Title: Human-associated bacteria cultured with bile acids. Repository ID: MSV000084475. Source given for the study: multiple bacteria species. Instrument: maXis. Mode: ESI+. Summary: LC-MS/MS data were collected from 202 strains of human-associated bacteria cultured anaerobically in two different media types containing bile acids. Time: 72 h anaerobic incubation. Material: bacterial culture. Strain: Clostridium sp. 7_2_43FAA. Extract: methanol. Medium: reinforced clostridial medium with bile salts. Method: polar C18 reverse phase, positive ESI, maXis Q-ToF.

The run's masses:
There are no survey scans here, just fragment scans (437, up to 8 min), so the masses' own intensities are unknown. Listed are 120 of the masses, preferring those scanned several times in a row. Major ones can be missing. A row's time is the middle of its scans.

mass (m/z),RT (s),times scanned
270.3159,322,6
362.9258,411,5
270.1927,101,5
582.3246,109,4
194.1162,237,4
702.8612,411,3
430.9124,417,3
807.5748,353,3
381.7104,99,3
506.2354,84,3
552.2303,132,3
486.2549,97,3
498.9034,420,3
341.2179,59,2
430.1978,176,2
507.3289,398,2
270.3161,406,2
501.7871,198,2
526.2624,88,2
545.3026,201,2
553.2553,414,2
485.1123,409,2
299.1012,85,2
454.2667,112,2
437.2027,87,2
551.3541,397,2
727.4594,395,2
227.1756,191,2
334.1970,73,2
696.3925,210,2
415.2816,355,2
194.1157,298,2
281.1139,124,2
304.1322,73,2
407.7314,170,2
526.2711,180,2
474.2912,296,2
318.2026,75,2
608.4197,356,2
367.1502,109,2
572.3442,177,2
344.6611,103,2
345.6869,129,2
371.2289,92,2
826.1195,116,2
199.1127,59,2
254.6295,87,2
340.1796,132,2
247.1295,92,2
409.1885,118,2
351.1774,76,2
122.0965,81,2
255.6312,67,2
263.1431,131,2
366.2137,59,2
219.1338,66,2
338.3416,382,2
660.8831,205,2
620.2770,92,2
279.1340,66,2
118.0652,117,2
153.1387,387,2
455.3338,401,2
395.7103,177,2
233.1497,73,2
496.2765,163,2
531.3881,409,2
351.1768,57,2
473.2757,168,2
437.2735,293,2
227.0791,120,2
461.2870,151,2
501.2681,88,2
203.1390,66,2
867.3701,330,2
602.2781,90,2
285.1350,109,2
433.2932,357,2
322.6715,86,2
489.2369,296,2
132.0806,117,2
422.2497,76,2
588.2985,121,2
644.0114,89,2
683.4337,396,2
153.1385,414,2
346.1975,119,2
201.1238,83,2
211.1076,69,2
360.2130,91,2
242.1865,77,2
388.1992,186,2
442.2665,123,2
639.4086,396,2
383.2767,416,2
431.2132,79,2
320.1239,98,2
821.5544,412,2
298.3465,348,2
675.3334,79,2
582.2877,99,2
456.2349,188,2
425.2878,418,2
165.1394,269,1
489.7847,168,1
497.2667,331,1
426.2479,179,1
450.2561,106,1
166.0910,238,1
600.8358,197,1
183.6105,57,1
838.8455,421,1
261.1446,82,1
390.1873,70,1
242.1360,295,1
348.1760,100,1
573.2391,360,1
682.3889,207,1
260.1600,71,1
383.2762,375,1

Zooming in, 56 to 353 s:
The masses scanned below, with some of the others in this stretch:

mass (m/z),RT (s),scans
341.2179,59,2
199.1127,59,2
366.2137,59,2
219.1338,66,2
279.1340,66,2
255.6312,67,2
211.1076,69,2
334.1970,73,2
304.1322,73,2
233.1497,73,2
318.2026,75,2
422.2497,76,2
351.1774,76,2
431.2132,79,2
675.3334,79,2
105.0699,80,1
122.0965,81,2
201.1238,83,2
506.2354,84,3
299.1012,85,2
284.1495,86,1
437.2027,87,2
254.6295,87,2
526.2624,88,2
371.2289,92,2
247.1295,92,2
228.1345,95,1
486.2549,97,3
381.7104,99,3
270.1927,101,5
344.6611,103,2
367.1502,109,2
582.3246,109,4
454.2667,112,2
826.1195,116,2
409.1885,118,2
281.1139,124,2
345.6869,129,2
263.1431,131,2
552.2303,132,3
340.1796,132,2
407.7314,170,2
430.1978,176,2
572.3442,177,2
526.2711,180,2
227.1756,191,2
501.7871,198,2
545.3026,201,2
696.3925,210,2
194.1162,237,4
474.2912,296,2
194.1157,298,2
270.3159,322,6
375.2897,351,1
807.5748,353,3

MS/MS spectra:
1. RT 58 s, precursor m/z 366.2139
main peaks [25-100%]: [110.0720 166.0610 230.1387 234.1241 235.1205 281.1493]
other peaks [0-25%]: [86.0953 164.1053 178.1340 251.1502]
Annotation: Tentatively CCC(C)C(N)C(=O)NC(Cc1cnc[nH]1)C(=O)N1CCCC1C(=O)O or a related isomer (C17H27N5O4, [M+H]+).
Assigned peaks: 110.0720: C5H8N3+; 164.1053: C8H12N4+•; 166.0610: C7H8N3O2+; 178.1340: C10H16N3+; 234.1241: C12H16N3O2+; 235.1205: C13H17NO3+•; 251.1502: C12H19N4O2+; 281.1493: C14H21N2O4+

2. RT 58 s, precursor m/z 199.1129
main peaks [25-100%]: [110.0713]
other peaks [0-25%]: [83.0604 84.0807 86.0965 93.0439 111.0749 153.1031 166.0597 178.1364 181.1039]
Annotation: Unknown.

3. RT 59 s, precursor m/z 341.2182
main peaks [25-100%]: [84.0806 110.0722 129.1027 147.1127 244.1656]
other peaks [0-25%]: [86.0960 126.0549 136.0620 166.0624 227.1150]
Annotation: Ion C16H29N4O4+, likely [M+H]+ of C16H28N4O4; structure open.
Chance of each structure for C16H28N4O4 [M+H]+: prolylprolyllysine, NCCCCC(NC(=O)C1CCCN1C(=O)C1CCCN1)C(=O)O 19%; Lys-Pro-Pro, NCCCCC(N)C(=O)N1CCCC1C(=O)N1CCCC1C(=O)O 4%; other 77%
Assigned peaks: 84.0806: C5H10N+; 86.0960: C5H12N+; 126.0549: C6H8NO2+; 129.1027: C6H13N2O+; 147.1127: C6H15N2O2+; 166.0624: C9H10O3+•; 244.1656: C11H22N3O3+

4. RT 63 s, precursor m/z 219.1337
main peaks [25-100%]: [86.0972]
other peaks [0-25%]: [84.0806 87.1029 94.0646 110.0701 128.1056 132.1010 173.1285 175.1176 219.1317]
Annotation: Tentatively Serylleucine, CC(C)CC(NC(=O)C(N)CO)C(=O)O or a related isomer (C9H18N2O4, [M+H]+).
Assigned peaks: 84.0806: C5H10N+; 86.0972: C5H12N+; 94.0646: C6H8N+; 132.1010: C6H14NO2+; 173.1285: C8H17N2O2+; 219.1317: C9H19N2O4+ precursor

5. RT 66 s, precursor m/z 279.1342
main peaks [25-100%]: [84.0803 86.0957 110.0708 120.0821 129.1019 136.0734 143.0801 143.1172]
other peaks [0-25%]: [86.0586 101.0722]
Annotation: The ion is C14H19N2O4+. A better scan would help confirm this.

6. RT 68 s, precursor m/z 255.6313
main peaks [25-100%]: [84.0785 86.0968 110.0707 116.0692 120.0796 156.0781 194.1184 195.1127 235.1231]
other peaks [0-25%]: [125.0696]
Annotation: No confident match or formula.

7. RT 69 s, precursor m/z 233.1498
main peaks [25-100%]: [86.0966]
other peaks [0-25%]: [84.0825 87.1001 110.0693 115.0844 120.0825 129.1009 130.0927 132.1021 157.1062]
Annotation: Ion C10H21N2O4+, likely [M+H]+ of C10H20N2O4; structure open. Likely class: Carboxylic acids and derivatives.
Assigned peaks: 86.0966: C5H12N+; 132.1021: C6H14NO2+

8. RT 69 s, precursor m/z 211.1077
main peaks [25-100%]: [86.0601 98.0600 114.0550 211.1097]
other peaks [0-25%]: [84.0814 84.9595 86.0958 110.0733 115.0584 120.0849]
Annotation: Formula candidates: C10H15N2O3+ 0.45. Small ions: 114.0550 C5H8NO2+, 86.0958 C5H12N+, 86.0601 C4H8NO+, 84.0814 C5H10N+. Often a marker: 84.0814 (lysine or pipecolate immonium); isomers are possible.

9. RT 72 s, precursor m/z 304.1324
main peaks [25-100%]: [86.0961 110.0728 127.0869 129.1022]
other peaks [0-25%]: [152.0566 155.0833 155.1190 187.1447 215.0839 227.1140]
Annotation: Ion C12H22N3O4S+, likely [M+H]+ of C12H21N3O4S; structure open. A better scan would help confirm this.
Chance of each structure for C12H21N3O4S [M+H]+: Gly-Pro-Met, CSCCC(NC(=O)C1CCCN1C(=O)CN)C(=O)O 12%; other 88%
Assigned peaks: 86.0961: C5H12N+; 127.0869: C6H11N2O+; 129.1022: C6H13N2O+; 187.1447: C9H19N2O2+; 215.0839: C9H15N2O2S+; 227.1140: C11H17NO4+•

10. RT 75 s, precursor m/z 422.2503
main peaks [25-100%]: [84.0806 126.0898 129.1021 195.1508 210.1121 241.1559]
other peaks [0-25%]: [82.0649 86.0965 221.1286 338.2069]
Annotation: Ion C18H36N3O8+, likely [M+H]+ of C18H35N3O8; structure open. Likely class: Carboxylic acids and derivatives.
Assigned peaks: 82.0649: C5H8N+; 84.0806: C5H10N+; 86.0965: C5H12N+; 129.1021: C6H13N2O+; 210.1121: C11H16NO3+; 221.1286: C12H17N2O2+; 241.1559: C12H21N2O3+; 338.2069: C17H28N3O4+

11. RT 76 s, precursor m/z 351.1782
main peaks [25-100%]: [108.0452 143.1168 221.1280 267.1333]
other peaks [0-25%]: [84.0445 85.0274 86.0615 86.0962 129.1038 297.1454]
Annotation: Ion C14H27N2O8+, likely [M+H]+ of C14H26N2O8; structure open. A better scan would help confirm this.
Assigned peaks: 84.0445: C4H6NO+; 86.0962: C5H12N+; 108.0452: C6H6NO+; 221.1280: C12H17N2O2+; 267.1333: C13H19N2O4+; 297.1454: C14H21N2O5+

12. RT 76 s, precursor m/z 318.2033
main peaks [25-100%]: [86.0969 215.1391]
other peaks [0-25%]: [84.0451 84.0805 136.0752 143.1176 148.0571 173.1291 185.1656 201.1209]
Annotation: Ion C14H28N3O5+, likely [M+H]+ of C14H27N3O5; structure open.
Chance of each structure for C14H27N3O5 [M+H]+: Val-Leu-Ser, CC(C)CC(NC(=O)C(N)C(C)C)C(=O)NC(CO)C(=O)O 7%; Leu-Ser-Val, CC(C)CC(N)C(=O)NC(CO)C(=O)NC(C(=O)O)C(C)C 4%; Ser-Leu-Val, CC(C)CC(NC(=O)C(N)CO)C(=O)NC(C(=O)O)C(C)C 4%; Val-Ile-Ser, CCC(C)C(NC(=O)C(N)C(C)C)C(=O)NC(CO)C(=O)O 3%; other 82%
Assigned peaks: 84.0451: C4H6NO+; 84.0805: C5H10N+; 86.0969: C5H12N+; 136.0752: C8H10NO+; 143.1176: C7H15N2O+; 173.1291: C8H17N2O2+; 185.1656: C10H21N2O+; 215.1391: C10H19N2O3+

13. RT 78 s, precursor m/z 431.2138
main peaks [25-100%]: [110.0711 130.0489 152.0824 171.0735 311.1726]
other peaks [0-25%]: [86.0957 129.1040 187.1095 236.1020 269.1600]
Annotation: Best ion formula, uncertain: C18H31N4O8+. This spectrum alone may not be enough to confirm it.
Assigned peaks: 86.0957: C5H12N+; 110.0711: C5H8N3+; 152.0824: C7H10N3O+; 187.1095: C11H13N3+•; 236.1020: C11H14N3O3+

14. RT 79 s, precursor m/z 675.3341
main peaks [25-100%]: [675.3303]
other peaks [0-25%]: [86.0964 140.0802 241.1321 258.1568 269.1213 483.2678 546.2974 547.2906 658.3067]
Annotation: Best ion formula, uncertain: C27H47N8O12+. A better scan would help confirm this.
Chance of each structure for C27H46N8O12 [M+H]+: CC(C)CC(NC(=O)C(CCC(=O)O)NC(=O)C(N)CCCN=C(N)N)C(=O)NC(CCC(=O)O)C(=O)NC(CCC(=O)O)C(=O)O 10%; CCC(C)C(NC(=O)C(CCC(=O)O)NC(=O)C(N)CCCNC(=N)N)C(=O)NC(CCC(=O)O)C(=O)NC(CCC(=O)O)C(=O)O (in silico) 3%; other 87%
Assigned peaks: 86.0964: C5H12N+; 258.1568: C10H20N5O3+; 269.1213: C6H17N6O6+; 658.3067: C27H44N7O12+; 675.3303: C27H47N8O12+ precursor

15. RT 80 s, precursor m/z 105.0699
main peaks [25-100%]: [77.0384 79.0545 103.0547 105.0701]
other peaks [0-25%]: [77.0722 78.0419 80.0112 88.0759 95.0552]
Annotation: The ion is C8H9+.
Assigned peaks: 77.0384: C6H5+; 79.0545: C6H7+; 105.0701: C8H9+ precursor

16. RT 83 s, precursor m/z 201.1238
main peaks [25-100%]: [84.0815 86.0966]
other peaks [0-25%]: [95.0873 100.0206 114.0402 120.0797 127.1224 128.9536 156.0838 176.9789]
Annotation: Best ion formula, uncertain: C9H17N2O3+.

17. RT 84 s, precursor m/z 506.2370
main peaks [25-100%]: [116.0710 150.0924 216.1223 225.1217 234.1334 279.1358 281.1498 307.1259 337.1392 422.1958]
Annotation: Ion C21H36N3O11+, likely [M+H]+ of C21H35N3O11; structure open.
Chance of each structure for C21H35N3O11 [M+H]+: CC(C)C(NCC(=O)C(O)C(O)C(O)CO)C(=O)NC(CCC(=O)O)C(=O)N1CCCC1C(=O)O (in silico) 13%; other 87%
Assigned peaks: 116.0710: C5H10NO2+; 216.1223: C10H18NO4+; 234.1334: C10H20NO5+; 281.1498: C14H21N2O4+

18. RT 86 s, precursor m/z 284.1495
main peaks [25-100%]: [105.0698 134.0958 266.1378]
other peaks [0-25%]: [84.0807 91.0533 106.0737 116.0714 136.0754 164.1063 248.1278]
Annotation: Ion C14H22NO5+, likely [M+H]+ of C14H21NO5; structure open.
Assigned peaks: 84.0807: C5H10N+; 91.0533: C7H7+; 105.0698: C8H9+; 116.0714: C5H10NO2+; 134.0958: C9H12N+; 136.0754: C8H10NO+; 164.1063: C10H14NO+; 248.1278: C14H18NO3+; 266.1378: C14H20NO4+

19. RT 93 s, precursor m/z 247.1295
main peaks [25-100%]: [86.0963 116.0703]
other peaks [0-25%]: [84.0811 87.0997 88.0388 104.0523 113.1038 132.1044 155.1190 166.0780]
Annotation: The ion is C10H19N2O5+. May be an in-source fragment.
Assigned peaks: 84.0811: C5H10N+; 86.0963: C5H12N+; 88.0388: C3H6NO2+; 116.0703: C5H10NO2+

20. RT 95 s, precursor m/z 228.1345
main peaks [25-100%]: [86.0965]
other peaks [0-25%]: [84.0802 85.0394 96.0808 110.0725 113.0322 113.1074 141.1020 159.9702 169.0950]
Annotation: The ion is C10H18N3O3+. Likely class: Carboxylic acids and derivatives.
Chance of each structure for C10H17N3O3 [M+H]+: CC(C)CC1NC(=O)C(CC(N)=O)NC1=O 7%; Cordycedipeptide A, CCC(C)C1NC(=O)C(CC(N)=O)NC1=O 6%; other 87%
Assigned peaks: 84.0802: C5H10N+; 85.0394: C3H5N2O+; 86.0965: C5H12N+; 96.0808: C6H10N+; 113.1074: C6H13N2+; 141.1020: C7H13N2O+

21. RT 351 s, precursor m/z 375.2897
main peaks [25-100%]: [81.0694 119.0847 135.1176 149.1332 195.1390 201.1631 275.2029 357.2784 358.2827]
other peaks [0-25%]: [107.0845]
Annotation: The ion is C24H39O3+.
Assigned peaks: 81.0694: C6H9+; 107.0845: C8H11+; 119.0847: C9H11+; 135.1176: C10H15+; 149.1332: C11H17+; 195.1390: C12H19O2+; 201.1631: C15H21+; 357.2784: C24H37O2+

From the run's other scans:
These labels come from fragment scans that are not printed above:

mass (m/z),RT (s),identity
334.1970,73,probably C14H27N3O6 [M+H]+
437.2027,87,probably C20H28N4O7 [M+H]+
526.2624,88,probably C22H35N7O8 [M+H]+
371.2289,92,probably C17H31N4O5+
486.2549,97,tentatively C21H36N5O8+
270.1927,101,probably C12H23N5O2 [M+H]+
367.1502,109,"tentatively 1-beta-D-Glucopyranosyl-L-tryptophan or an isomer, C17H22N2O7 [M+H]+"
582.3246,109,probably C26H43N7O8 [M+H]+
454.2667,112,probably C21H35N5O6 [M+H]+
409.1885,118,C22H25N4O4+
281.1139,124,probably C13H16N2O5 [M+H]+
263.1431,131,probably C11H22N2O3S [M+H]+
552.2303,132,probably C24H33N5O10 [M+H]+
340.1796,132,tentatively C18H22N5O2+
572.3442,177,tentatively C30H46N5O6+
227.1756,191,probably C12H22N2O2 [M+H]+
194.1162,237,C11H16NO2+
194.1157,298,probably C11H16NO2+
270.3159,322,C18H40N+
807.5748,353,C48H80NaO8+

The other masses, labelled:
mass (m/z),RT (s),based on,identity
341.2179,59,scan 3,probably C16H28N4O4 [M+H]+
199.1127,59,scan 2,unknown
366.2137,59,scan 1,"tentatively CCC(C)C(N)C(=O)NC(Cc1cnc[nH]1)C(=O)N1CCCC1C(=O)O or an isomer, C17H27N5O4 [M+H]+"
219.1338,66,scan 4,"tentatively Serylleucine or an isomer, C9H18N2O4 [M+H]+"
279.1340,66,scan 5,probably C14H19N2O4+
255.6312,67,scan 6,unknown
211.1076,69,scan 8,unknown
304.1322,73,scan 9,probably C12H21N3O4S [M+H]+
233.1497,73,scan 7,probably C10H20N2O4 [M+H]+
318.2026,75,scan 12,probably C14H27N3O5 [M+H]+
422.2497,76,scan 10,probably C18H35N3O8 [M+H]+
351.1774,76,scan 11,probably C14H26N2O8 [M+H]+
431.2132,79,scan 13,tentatively C18H31N4O8+
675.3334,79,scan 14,tentatively C27H47N8O12+
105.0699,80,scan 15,C8H9+
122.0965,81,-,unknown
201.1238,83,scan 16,tentatively C9H17N2O3+
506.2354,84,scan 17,probably C21H35N3O11 [M+H]+
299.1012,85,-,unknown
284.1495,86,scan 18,probably C14H21NO5 [M+H]+
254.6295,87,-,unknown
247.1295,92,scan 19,C10H19N2O5+
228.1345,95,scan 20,C10H18N3O3+
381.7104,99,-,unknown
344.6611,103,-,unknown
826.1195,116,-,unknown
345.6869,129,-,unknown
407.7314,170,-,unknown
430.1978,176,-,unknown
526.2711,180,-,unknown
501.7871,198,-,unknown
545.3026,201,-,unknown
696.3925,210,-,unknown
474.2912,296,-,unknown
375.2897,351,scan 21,C24H39O3+